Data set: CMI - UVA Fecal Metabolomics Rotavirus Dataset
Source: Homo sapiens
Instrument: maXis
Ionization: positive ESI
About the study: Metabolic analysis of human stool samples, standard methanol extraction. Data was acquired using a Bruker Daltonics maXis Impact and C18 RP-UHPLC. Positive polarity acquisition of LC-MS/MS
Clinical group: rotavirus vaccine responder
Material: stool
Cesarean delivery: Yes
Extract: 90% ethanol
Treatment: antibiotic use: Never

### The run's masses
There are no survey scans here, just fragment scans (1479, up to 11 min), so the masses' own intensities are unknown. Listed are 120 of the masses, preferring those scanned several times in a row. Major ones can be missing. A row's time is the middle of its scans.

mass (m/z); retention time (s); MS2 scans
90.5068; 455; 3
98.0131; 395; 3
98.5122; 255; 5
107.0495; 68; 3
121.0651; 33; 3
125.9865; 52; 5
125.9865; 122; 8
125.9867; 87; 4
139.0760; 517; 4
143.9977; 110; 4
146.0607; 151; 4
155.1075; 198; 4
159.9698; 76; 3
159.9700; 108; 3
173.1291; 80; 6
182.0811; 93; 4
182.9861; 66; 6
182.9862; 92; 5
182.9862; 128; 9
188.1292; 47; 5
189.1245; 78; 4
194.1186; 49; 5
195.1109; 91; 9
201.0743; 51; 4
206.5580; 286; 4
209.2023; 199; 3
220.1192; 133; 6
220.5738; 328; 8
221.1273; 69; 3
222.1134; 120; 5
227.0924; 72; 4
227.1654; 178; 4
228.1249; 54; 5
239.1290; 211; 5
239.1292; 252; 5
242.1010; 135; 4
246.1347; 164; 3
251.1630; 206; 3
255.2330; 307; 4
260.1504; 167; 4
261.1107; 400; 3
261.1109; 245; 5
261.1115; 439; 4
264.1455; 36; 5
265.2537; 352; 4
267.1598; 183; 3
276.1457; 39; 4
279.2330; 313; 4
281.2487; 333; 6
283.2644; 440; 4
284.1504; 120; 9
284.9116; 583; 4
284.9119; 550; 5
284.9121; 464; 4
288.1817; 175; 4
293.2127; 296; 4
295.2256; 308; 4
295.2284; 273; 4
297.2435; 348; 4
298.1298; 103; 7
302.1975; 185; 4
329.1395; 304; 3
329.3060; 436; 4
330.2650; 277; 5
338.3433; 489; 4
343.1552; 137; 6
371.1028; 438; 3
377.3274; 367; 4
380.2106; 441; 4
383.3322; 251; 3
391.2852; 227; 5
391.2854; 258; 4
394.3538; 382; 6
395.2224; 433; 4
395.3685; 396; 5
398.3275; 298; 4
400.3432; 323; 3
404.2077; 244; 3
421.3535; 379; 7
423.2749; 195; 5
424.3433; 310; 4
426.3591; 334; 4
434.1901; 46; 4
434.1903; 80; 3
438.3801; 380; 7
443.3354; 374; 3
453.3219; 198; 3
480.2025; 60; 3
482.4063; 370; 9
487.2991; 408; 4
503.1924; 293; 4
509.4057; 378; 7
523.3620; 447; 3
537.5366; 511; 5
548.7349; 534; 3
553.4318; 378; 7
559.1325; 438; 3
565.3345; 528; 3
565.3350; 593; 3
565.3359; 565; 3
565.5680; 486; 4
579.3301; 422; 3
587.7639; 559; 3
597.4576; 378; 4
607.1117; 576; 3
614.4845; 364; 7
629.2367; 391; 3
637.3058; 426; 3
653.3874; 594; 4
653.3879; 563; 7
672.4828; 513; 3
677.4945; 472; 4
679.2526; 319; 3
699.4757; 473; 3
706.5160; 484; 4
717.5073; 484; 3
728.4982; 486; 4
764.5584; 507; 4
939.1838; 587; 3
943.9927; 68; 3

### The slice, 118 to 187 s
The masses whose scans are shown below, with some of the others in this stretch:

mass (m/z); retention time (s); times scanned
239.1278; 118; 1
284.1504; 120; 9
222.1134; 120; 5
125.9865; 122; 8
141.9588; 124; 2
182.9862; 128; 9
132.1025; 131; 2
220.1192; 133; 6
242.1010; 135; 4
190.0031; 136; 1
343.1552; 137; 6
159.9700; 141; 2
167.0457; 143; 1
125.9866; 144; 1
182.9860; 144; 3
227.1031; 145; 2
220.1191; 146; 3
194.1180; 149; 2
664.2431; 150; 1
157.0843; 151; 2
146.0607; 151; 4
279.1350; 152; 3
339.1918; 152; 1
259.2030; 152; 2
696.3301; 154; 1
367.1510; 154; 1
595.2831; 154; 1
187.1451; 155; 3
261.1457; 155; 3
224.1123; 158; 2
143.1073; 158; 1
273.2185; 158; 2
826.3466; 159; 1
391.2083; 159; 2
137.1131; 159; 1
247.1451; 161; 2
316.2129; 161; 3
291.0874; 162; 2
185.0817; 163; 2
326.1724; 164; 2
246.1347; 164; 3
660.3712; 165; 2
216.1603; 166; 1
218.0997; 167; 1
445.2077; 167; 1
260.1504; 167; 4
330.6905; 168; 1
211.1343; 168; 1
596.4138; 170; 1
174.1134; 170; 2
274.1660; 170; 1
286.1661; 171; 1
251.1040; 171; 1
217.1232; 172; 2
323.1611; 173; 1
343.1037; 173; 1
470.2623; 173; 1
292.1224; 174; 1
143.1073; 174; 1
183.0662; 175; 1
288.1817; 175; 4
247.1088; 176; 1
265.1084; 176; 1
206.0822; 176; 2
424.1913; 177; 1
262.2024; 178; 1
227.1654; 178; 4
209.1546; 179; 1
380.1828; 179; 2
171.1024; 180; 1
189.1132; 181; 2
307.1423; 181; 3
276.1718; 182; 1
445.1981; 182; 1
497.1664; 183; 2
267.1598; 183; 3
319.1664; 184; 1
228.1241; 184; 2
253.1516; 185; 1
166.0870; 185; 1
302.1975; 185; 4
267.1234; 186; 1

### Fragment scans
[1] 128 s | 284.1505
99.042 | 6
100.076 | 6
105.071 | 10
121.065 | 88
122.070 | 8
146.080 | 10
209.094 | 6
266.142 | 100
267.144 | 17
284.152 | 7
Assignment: Tentative composition C14H22NO5+. This scan alone may not settle the call.

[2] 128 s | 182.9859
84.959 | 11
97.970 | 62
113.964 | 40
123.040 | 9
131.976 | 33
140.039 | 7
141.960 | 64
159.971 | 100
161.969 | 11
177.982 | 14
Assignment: Reads as inorganic or metal-containing ion. Estimated probability 0.80.

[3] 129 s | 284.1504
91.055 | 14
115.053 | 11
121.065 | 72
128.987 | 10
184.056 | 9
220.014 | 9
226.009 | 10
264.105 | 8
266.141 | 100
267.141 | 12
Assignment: Tentative composition C14H22NO5+.

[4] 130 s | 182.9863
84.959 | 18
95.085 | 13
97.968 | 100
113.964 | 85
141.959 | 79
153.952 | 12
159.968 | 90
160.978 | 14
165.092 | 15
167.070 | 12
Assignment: Reads as inorganic or metal-containing ion. Estimated probability 0.65.

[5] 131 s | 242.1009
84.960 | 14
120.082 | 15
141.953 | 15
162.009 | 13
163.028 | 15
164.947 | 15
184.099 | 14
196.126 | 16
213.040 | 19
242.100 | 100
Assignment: Ion formula C9H17NNaO5+; adduct and structure open. Another ion of the same compound would help confirm this.

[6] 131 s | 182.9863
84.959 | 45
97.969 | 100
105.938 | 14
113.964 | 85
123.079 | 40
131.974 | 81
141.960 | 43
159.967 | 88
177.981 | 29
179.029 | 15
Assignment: Reads as inorganic or metal-containing ion. This scan alone may not settle the call. Estimated probability 0.77.

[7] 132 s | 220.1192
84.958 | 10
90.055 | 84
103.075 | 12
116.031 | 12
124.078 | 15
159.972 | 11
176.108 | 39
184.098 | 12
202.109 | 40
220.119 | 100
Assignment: Tentatively pantothenic acid, CC(C)(CO)C(O)C(=O)NCCC(=O)O or a related isomer (C9H17NO5, [M+H]+).

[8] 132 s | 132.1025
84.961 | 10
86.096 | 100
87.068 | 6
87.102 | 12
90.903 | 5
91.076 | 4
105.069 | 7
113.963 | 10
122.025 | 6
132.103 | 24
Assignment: Tentatively Leucine, CC(C)CC(N)C(=O)O or a related isomer (C6H13NO2, [M+H]+). Estimated probability 0.60.
Annotated peaks:
86.096 = C5H12N+ (loss of CH2O2)
132.103 = C6H14NO2+ (precursor)

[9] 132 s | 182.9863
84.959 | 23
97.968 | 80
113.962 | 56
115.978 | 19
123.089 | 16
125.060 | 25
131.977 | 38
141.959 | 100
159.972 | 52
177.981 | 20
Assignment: Reads as inorganic or metal-containing ion. Estimated probability 0.65.

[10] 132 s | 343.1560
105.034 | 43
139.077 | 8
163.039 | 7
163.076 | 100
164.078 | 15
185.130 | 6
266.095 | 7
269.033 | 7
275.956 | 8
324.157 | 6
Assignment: [M+H]+ of C20H22O5; probably Di(propylene glycol) dibenzoate, CC(COCC(C)OC(=O)c1ccccc1)OC(=O)c1ccccc1 or a near isomer. Estimated probability 0.74.
Annotated peaks:
105.034 = C7H5O+
139.077 = C8H11O2+
163.039 = C9H7O3+
163.076 = C10H11O2+
Structure candidates for C20H22O5 [M+H]+, most likely first:
Di(propylene glycol) dibenzoate, CC(COCC(C)OC(=O)c1ccccc1)OC(=O)c1ccccc1, p=0.46
2-(2-benzoyloxypropoxy)propyl benzoate, CC(COC(=O)c1ccccc1)OCC(C)OC(=O)c1ccccc1, p=0.07
3-(3-benzoyloxypropoxy)propyl benzoate, O=C(OCCCOCCCOC(=O)c1ccccc1)c1ccccc1, p=0.05
none of these, p=0.42

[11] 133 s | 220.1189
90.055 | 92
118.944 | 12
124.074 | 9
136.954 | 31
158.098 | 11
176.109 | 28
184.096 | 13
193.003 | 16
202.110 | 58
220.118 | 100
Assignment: Tentatively pantothenic acid, CC(C)(CO)C(O)C(=O)NCCC(=O)O (C9H17NO5, [M+H]+).

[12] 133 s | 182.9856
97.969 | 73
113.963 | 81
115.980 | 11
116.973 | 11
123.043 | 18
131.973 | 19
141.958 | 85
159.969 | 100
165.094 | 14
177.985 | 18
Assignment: Reads as inorganic or metal-containing ion. Estimated probability 0.80.

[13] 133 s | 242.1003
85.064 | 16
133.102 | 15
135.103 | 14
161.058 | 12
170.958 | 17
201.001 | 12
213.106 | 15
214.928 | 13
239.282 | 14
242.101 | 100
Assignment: Comes out with scan 7, and the two masses fit one molecule, C9H17NO5, as [M+H]+ there and [M+Na]+ here. The ion is then C9H17NNaO5+.

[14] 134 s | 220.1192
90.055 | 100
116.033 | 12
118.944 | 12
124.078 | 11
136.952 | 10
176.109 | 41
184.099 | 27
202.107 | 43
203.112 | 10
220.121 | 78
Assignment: Precursor loses H2O to 202.107. By mass alone: 90.055 C3H8NO2+. No formula scored well. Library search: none.

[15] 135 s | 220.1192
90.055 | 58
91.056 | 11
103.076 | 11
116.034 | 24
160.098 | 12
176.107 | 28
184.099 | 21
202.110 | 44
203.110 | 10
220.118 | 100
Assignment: Tentatively pantothenic acid, CC(C)(CO)C(O)C(=O)NCCC(=O)O (C9H17NO5, [M+H]+).

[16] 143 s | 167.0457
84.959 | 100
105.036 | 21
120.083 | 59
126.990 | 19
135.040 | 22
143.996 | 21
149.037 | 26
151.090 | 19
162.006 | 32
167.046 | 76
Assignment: Tentative composition C7H7N2O3+. The call may need more than this one scan. Much of the strong signal is not assigned to this ion.

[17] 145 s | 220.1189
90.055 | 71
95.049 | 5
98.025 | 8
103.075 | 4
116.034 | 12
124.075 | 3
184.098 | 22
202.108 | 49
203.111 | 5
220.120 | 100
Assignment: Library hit: pantothenic acid; C9H17NO5; [M+H]+; C(=O)(NCCC(=O)O)C(O)C(C)(C)CO.
Annotated peaks:
90.055 = C3H8NO2+
95.049 = C6H7O+
98.025 = C4H4NO2+
103.075 = C5H11O2+ (piece *C(O)C(C)(C)CO)
116.034 = C4H6NO3+ (piece *C(=O)NCCC(=O)O)
184.098 = C9H14NO3+ (loss of 2 H2O)
202.108 = C9H16NO4+ (loss of H2O)
220.120 = C9H18NO5+ (precursor)

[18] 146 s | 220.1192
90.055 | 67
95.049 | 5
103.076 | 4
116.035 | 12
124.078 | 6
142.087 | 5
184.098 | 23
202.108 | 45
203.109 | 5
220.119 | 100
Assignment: Level 2: pantothenic acid | C9H17NO5 | [M+H]+ | CC(C)(CO)C(O)C(=O)NCCC(=O)O.
Annotated peaks:
90.055 = C3H8NO2+
95.049 = C6H7O+
103.076 = C5H11O2+ (piece *C(O)C(C)(C)CO)
116.035 = C4H6NO3+ (piece *C(=O)NCCC(=O)O)
142.087 = C7H12NO2+ (loss of C2H6O3)
184.098 = C9H14NO3+ (loss of 2 H2O)
202.108 = C9H16NO4+ (loss of H2O)
220.119 = C9H18NO5+ (precursor)

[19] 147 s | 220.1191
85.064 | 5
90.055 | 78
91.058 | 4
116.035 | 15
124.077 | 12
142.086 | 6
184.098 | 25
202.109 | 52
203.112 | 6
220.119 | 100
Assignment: Neutral formula C9H17NO5 ([M+H]+); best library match pantothenic acid, SMILES CC(C)(CO)C(O)C(=O)NCCC(=O)O.
Annotated peaks:
90.055 = C3H8NO2+
116.035 = C4H6NO3+ (piece *C(=O)NCCC(=O)O)
124.077 = C7H10NO+
142.086 = C7H12NO2+ (loss of C2H6O3)
184.098 = C9H14NO3+ (loss of 2 H2O)
202.109 = C9H16NO4+ (loss of H2O)
220.119 = C9H18NO5+ (precursor)

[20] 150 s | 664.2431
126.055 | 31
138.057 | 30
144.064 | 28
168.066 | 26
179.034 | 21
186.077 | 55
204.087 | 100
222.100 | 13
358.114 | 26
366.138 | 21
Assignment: By mass alone: 126.055 C6H8NO2+. No formula scored well. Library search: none.

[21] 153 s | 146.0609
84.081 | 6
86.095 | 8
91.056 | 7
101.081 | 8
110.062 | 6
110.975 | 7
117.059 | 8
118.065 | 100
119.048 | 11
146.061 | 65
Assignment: Ion formula C9H8NO+; adduct and structure open. Estimated probability 0.95.
Annotated peaks:
118.065 = C8H8N+ (loss of CO)
146.061 = C9H8NO+ (precursor)

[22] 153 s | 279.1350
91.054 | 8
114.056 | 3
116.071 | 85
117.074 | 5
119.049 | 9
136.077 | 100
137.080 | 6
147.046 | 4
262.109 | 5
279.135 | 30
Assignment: [M+H]+, C14H18N2O4, NC(Cc1ccc(O)cc1)C(=O)N1CCCC1C(=O)O, tyrosyl-proline [level 2].
Annotated peaks:
91.054 = C7H7+ benzyl/tropylium
114.056 = C5H8NO2+ (piece *N1CCCC1C(=O)O)
116.071 = C5H10NO2+ (piece *N1CCCC1C(=O)O)
119.049 = C8H7O+
136.077 = C8H10NO+ tyrosine immonium
262.109 = C14H16NO4+ (loss of NH3)
279.135 = C14H19N2O4+ (precursor)

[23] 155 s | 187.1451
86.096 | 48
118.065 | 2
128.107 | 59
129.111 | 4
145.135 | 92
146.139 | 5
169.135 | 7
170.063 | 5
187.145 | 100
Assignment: Best structure, with high confidence: N-(5-acetamidopentyl)acetamide, CC(=O)NCCCCCNC(C)=O (C9H18N2O2, [M+H]+). Estimated probability 0.99. Likely class: Carboxylic acids and derivatives.
Annotated peaks:
86.096 = C5H12N+
128.107 = C7H14NO+ (piece *CCCCCNC(C)=O)
145.135 = C7H17N2O+ (loss of C2H2O)
169.135 = C9H17N2O+ (loss of H2O)
187.145 = C9H19N2O2+ (precursor)
Structure candidates for C9H18N2O2 [M+H]+, most likely first:
N-(5-acetamidopentyl)acetamide, CC(=O)NCCCCCNC(C)=O, p=0.99
none of these, p=0.01

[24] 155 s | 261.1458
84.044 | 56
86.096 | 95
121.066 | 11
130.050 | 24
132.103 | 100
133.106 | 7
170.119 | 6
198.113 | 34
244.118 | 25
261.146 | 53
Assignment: gamma-Glutamylleucine, C11H20N2O5, [M+H]+, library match (level 2). SMILES CC(C)CC(N=C(O)CCC(N)C(=O)O)C(=O)O Regioisomers cannot be ruled out by MS2.
Annotated peaks:
84.044 = C4H6NO+
86.096 = C5H12N+
130.050 = C5H8NO3+
132.103 = C6H14NO2+
170.119 = C9H16NO2+ (loss of C2H5NO3)
198.113 = C10H16NO3+ (loss of CH5NO2)
244.118 = C11H18NO5+ (loss of NH3)
261.146 = C11H21N2O5+ (precursor)

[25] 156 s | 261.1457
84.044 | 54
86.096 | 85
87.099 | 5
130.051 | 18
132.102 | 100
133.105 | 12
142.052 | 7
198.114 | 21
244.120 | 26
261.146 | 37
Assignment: [M+H]+, C11H20N2O5, CC(C)CC(N=C(O)CCC(N)C(=O)O)C(=O)O, gamma-Glutamylleucine [level 2] Stereochemistry is not determined.
Annotated peaks:
84.044 = C4H6NO+
86.096 = C5H12N+
130.051 = C5H8NO3+
132.102 = C6H14NO2+
198.114 = C10H16NO3+ (loss of CH5NO2)
244.120 = C11H18NO5+ (loss of NH3)
261.146 = C11H21N2O5+ (precursor)

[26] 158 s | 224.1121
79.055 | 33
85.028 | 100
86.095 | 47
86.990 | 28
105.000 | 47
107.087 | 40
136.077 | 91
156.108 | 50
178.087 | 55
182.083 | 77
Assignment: No formula scored well. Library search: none.

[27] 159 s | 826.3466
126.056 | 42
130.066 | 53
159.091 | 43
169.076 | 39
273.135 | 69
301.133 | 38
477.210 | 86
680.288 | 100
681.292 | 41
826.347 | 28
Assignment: Precursor loses C6H10O4 to 680.288. By mass alone: 130.066 C9H8N+. Often a marker: 130.066 (indole methylene); isomers are possible. No formula scored well. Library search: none.

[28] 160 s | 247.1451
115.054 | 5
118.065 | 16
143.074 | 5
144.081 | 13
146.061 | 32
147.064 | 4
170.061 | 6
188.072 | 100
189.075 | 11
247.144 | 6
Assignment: Ion formula C14H19N2O2+; adduct and structure open. Estimated probability 1.00. Likely class: Carboxylic acids and derivatives.
Annotated peaks:
115.054 = C9H7+
118.065 = C8H8N+
144.081 = C10H10N+
146.061 = C9H8NO+
170.061 = C11H8NO+
188.072 = C11H10NO2+ (loss of C3H9N)
247.144 = C14H19N2O2+ (precursor)

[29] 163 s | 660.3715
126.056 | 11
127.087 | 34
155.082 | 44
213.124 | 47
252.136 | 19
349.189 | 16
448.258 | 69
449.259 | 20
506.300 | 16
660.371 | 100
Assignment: C32H50N7O8+; most likely C32H49N7O8 as [M+H]+. No structure assigned. Estimated probability 0.94.
Annotated peaks:
126.056 = C6H8NO2+
127.087 = C6H11N2O+
155.082 = C7H11N2O2+
213.124 = C10H17N2O3+
252.136 = C12H18N3O3+
349.189 = C17H25N4O4+
660.371 = C32H50N7O8+ (precursor)
Structure candidates for C32H49N7O8 [M+H]+, most likely first:
CC(C)C(NC(=O)C1CCCN1C(=O)C1CCCN1C(=O)C1CCCN1C(=O)CN)C(=O)N1CCCC1C(=O)N1CCCC1C(=O)O (in silico), p=0.15
none of these, p=0.85

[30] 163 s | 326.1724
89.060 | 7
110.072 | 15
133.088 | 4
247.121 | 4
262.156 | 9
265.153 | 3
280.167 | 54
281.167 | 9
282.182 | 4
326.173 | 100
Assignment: C15H24N3O5+; most likely C15H23N3O5 as [M+H]+. No structure assigned. Estimated probability 0.79. Likely class: Carboxylic acids and derivatives.
Annotated peaks:
89.060 = C4H9O2+
110.072 = C5H8N3+
262.156 = C14H20N3O2+ (loss of CH2O2 + H2O)
280.167 = C14H22N3O3+ (loss of CH2O2)
282.182 = C14H24N3O3+ (loss of CO2)
326.173 = C15H24N3O5+ (precursor)
Structure candidates for C15H23N3O5 [M+H]+, most likely first:
O=C(O)CCCCCCCC(=O)NC(Cc1cnc[nH]1)C(=O)O (in silico), p=0.20
none of these, p=0.80

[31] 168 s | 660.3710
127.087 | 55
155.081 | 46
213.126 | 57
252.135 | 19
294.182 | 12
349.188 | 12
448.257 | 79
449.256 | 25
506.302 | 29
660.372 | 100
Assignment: C32H50N7O8+; most likely C32H49N7O8 as [M+H]+. No structure assigned. Estimated probability 0.94.
Annotated peaks:
127.087 = C6H11N2O+
155.081 = C7H11N2O2+
252.135 = C12H18N3O3+
294.182 = C15H24N3O3+
349.188 = C17H25N4O4+
448.257 = C22H34N5O5+
660.372 = C32H50N7O8+ (precursor)
Structure candidates for C32H49N7O8 [M+H]+, most likely first:
CC(C)C(NC(=O)C1CCCN1C(=O)C1CCCN1C(=O)C1CCCN1C(=O)CN)C(=O)N1CCCC1C(=O)N1CCCC1C(=O)O (in silico), p=0.15
none of these, p=0.85

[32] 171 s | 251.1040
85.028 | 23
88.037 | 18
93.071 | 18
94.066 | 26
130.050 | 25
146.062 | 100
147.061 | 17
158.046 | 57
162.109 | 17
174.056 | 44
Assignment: Ion formula C12H15N2O4+; adduct and structure open.

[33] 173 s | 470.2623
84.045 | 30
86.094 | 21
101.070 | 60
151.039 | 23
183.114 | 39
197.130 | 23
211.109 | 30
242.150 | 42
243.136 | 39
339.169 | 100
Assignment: Tentative composition C21H36N5O7+. Estimated probability 0.56.
Annotated peaks:
84.045 = C4H6NO+
151.039 = C8H7O3+
183.114 = C9H15N2O2+
197.130 = C10H17N2O2+
211.109 = C10H15N2O3+
242.150 = C11H20N3O3+
243.136 = C11H19N2O4+

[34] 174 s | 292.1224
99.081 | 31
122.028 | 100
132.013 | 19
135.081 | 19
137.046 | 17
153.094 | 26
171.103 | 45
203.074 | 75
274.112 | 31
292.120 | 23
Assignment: C12H22NO5S+; most likely C12H21NO5S as [M+H]+. No structure assigned. Estimated probability 0.94.
Annotated peaks:
99.081 = C6H11O+
122.028 = C3H8NO2S+
132.013 = C4H6NO2S+
135.081 = C9H11O+
171.103 = C9H15O3+
203.074 = C9H15O3S+ (loss of C3H7NO2)
274.112 = C12H20NO4S+ (loss of H2O)
292.120 = C12H22NO5S+ (precursor)

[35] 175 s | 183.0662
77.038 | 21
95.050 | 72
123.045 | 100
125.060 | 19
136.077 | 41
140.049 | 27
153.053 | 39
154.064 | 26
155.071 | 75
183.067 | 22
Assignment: Ion formula C9H11O4+; adduct and structure open. Estimated probability 1.00.
Annotated peaks:
77.038 = C6H5+
95.050 = C6H7O+ (loss of C3H4O3)
123.045 = C7H7O2+ (loss of C2H4O2)
125.060 = C7H9O2+ (loss of C2H2O2)
155.071 = C8H11O3+ (loss of CO)
183.067 = C9H11O4+ (precursor)
Structure candidates for C9H10O4 [M+H]+, most likely first:
Syringaldehyde, COc1cc(C=O)cc(OC)c1O, p=0.10
none of these, p=0.90

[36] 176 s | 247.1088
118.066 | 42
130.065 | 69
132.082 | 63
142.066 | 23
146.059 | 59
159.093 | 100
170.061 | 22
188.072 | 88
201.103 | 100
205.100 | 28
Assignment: Level 2: N-Acetyltryptophan | C13H14N2O3 | [M+H]+ | CC(=O)NC(Cc1c[nH]c2ccccc12)C(=O)O.
Annotated peaks:
118.066 = C8H8N+ (piece *c1c[nH]c2ccccc12)
130.065 = C9H8N+ indolylmethyl (quinolinium)
132.082 = C9H10N+ (piece *Cc1c[nH]c2ccccc12)
142.066 = C10H8N+
159.093 = C10H11N2+ tryptophan immonium
170.061 = C11H8NO+ (loss of C2H7NO2)
188.072 = C11H10NO2+ (piece *C(Cc1c[nH]c2ccccc12)C(=O)O)
201.103 = C12H13N2O+ (loss of CH2O2)

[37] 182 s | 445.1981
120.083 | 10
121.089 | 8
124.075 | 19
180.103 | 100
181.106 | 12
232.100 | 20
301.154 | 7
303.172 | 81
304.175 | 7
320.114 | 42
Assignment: No formula scored well. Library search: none.

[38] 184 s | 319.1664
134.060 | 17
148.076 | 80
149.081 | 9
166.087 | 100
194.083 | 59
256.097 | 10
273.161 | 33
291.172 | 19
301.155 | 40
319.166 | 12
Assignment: C17H23N2O4+; most likely C17H22N2O4 as [M+H]+. No structure assigned. Estimated probability 0.94.
Annotated peaks:
134.060 = C8H8NO+
148.076 = C9H10NO+
166.087 = C9H12NO2+
256.097 = C15H14NO3+
273.161 = C16H21N2O2+ (loss of CH2O2)
291.172 = C16H23N2O3+ (loss of CO)
301.155 = C17H21N2O3+ (loss of H2O)
319.166 = C17H23N2O4+ (precursor)

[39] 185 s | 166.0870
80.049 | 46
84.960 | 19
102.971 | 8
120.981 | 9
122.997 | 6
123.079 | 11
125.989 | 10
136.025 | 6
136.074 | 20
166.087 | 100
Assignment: C9H12NO2+; most likely C9H11NO2 as [M+H]+. No structure assigned.

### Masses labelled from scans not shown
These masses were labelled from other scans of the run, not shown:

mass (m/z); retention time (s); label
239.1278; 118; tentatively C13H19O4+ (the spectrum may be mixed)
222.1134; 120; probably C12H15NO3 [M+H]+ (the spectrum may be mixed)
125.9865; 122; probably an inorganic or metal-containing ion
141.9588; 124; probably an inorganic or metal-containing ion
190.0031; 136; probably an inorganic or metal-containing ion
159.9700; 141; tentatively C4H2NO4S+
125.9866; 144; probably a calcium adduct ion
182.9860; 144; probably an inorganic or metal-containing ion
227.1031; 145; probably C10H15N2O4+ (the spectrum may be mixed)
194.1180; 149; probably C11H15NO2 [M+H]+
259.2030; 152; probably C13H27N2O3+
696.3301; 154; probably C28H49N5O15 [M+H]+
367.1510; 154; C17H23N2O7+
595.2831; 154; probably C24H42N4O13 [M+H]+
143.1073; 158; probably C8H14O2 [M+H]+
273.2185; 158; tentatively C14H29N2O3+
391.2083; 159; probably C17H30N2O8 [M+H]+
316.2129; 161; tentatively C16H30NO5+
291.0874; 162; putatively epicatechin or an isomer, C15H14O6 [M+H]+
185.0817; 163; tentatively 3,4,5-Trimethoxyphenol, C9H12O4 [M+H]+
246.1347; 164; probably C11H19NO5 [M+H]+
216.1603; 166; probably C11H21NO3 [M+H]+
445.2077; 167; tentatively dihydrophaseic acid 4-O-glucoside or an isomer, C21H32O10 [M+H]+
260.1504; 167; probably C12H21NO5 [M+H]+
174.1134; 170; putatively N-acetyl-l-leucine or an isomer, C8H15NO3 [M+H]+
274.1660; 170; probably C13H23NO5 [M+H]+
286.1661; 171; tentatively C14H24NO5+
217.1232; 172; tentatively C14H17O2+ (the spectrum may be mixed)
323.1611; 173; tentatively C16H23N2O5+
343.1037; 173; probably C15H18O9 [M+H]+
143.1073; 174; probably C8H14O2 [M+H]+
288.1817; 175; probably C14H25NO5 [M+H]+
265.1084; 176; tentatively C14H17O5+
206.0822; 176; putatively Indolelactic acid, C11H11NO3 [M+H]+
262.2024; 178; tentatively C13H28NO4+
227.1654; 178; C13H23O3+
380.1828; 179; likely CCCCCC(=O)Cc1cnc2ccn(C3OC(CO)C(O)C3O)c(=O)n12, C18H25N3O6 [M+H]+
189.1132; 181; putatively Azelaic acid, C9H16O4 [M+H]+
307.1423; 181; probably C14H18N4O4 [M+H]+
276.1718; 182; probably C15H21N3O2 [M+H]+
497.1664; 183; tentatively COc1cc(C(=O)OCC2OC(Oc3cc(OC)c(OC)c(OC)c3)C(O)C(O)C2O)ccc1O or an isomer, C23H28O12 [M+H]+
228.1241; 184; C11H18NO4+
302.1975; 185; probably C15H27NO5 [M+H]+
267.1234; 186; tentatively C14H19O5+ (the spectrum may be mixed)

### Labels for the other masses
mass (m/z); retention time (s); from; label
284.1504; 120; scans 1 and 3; tentatively C14H22NO5+
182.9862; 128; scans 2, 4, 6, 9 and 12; probably an inorganic or metal-containing ion
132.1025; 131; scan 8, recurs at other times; tentatively Leucine or an isomer, C6H13NO2 [M+H]+ (perhaps background, or a peak's tail)
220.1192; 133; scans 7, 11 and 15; tentatively pantothenic acid or an isomer, C9H17NO5 [M+H]+
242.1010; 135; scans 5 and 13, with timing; probably [M+Na]+ of the molecule that gives 220.1192 (tentatively pantothenic acid or an isomer)
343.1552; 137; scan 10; likely Di(propylene glycol) dibenzoate or an isomer, C20H22O5 [M+H]+, usually a lab contaminant
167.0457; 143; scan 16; tentatively C7H7N2O3+ (the spectrum may be mixed)
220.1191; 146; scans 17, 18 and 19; putatively pantothenic acid, C9H17NO5 [M+H]+
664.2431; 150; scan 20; not assigned
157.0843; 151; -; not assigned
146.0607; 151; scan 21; C9H8NO+
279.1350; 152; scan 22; putatively tyrosyl-proline, C14H18N2O4 [M+H]+
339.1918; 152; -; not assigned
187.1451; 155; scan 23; N-(5-acetamidopentyl)acetamide, C9H18N2O2 [M+H]+
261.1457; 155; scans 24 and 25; putatively gamma-Glutamylleucine or an isomer, C11H20N2O5 [M+H]+
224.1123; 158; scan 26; not assigned
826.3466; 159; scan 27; not assigned
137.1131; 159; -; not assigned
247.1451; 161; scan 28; C14H19N2O2+
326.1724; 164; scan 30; probably C15H23N3O5 [M+H]+
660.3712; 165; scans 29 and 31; probably C32H49N7O8 [M+H]+
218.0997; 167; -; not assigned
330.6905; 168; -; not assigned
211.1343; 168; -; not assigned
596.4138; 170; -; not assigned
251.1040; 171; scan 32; probably C12H15N2O4+
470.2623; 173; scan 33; tentatively C21H36N5O7+
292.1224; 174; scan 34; probably C12H21NO5S [M+H]+
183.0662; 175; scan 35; C9H11O4+
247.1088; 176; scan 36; putatively N-Acetyltryptophan, C13H14N2O3 [M+H]+
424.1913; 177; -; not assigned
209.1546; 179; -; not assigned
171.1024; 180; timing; probably [M+H-H2O]+ of the molecule that gives 189.1132 (putatively Azelaic acid)
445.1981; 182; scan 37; not assigned
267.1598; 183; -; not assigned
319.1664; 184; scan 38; probably C17H22N2O4 [M+H]+
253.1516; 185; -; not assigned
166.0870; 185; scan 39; probably C9H11NO2 [M+H]+

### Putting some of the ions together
- At 133 s, 2 masses probably come from one molecule, tentatively pantothenic acid or an isomer (C9H17NO5): 220.1192 [M+H]+ and 242.1010 [M+Na]+.
- At 181 s, 2 masses probably come from one molecule, putatively Azelaic acid (C9H16O4): 189.1132 [M+H]+ and 171.1024 [M+H-H2O]+.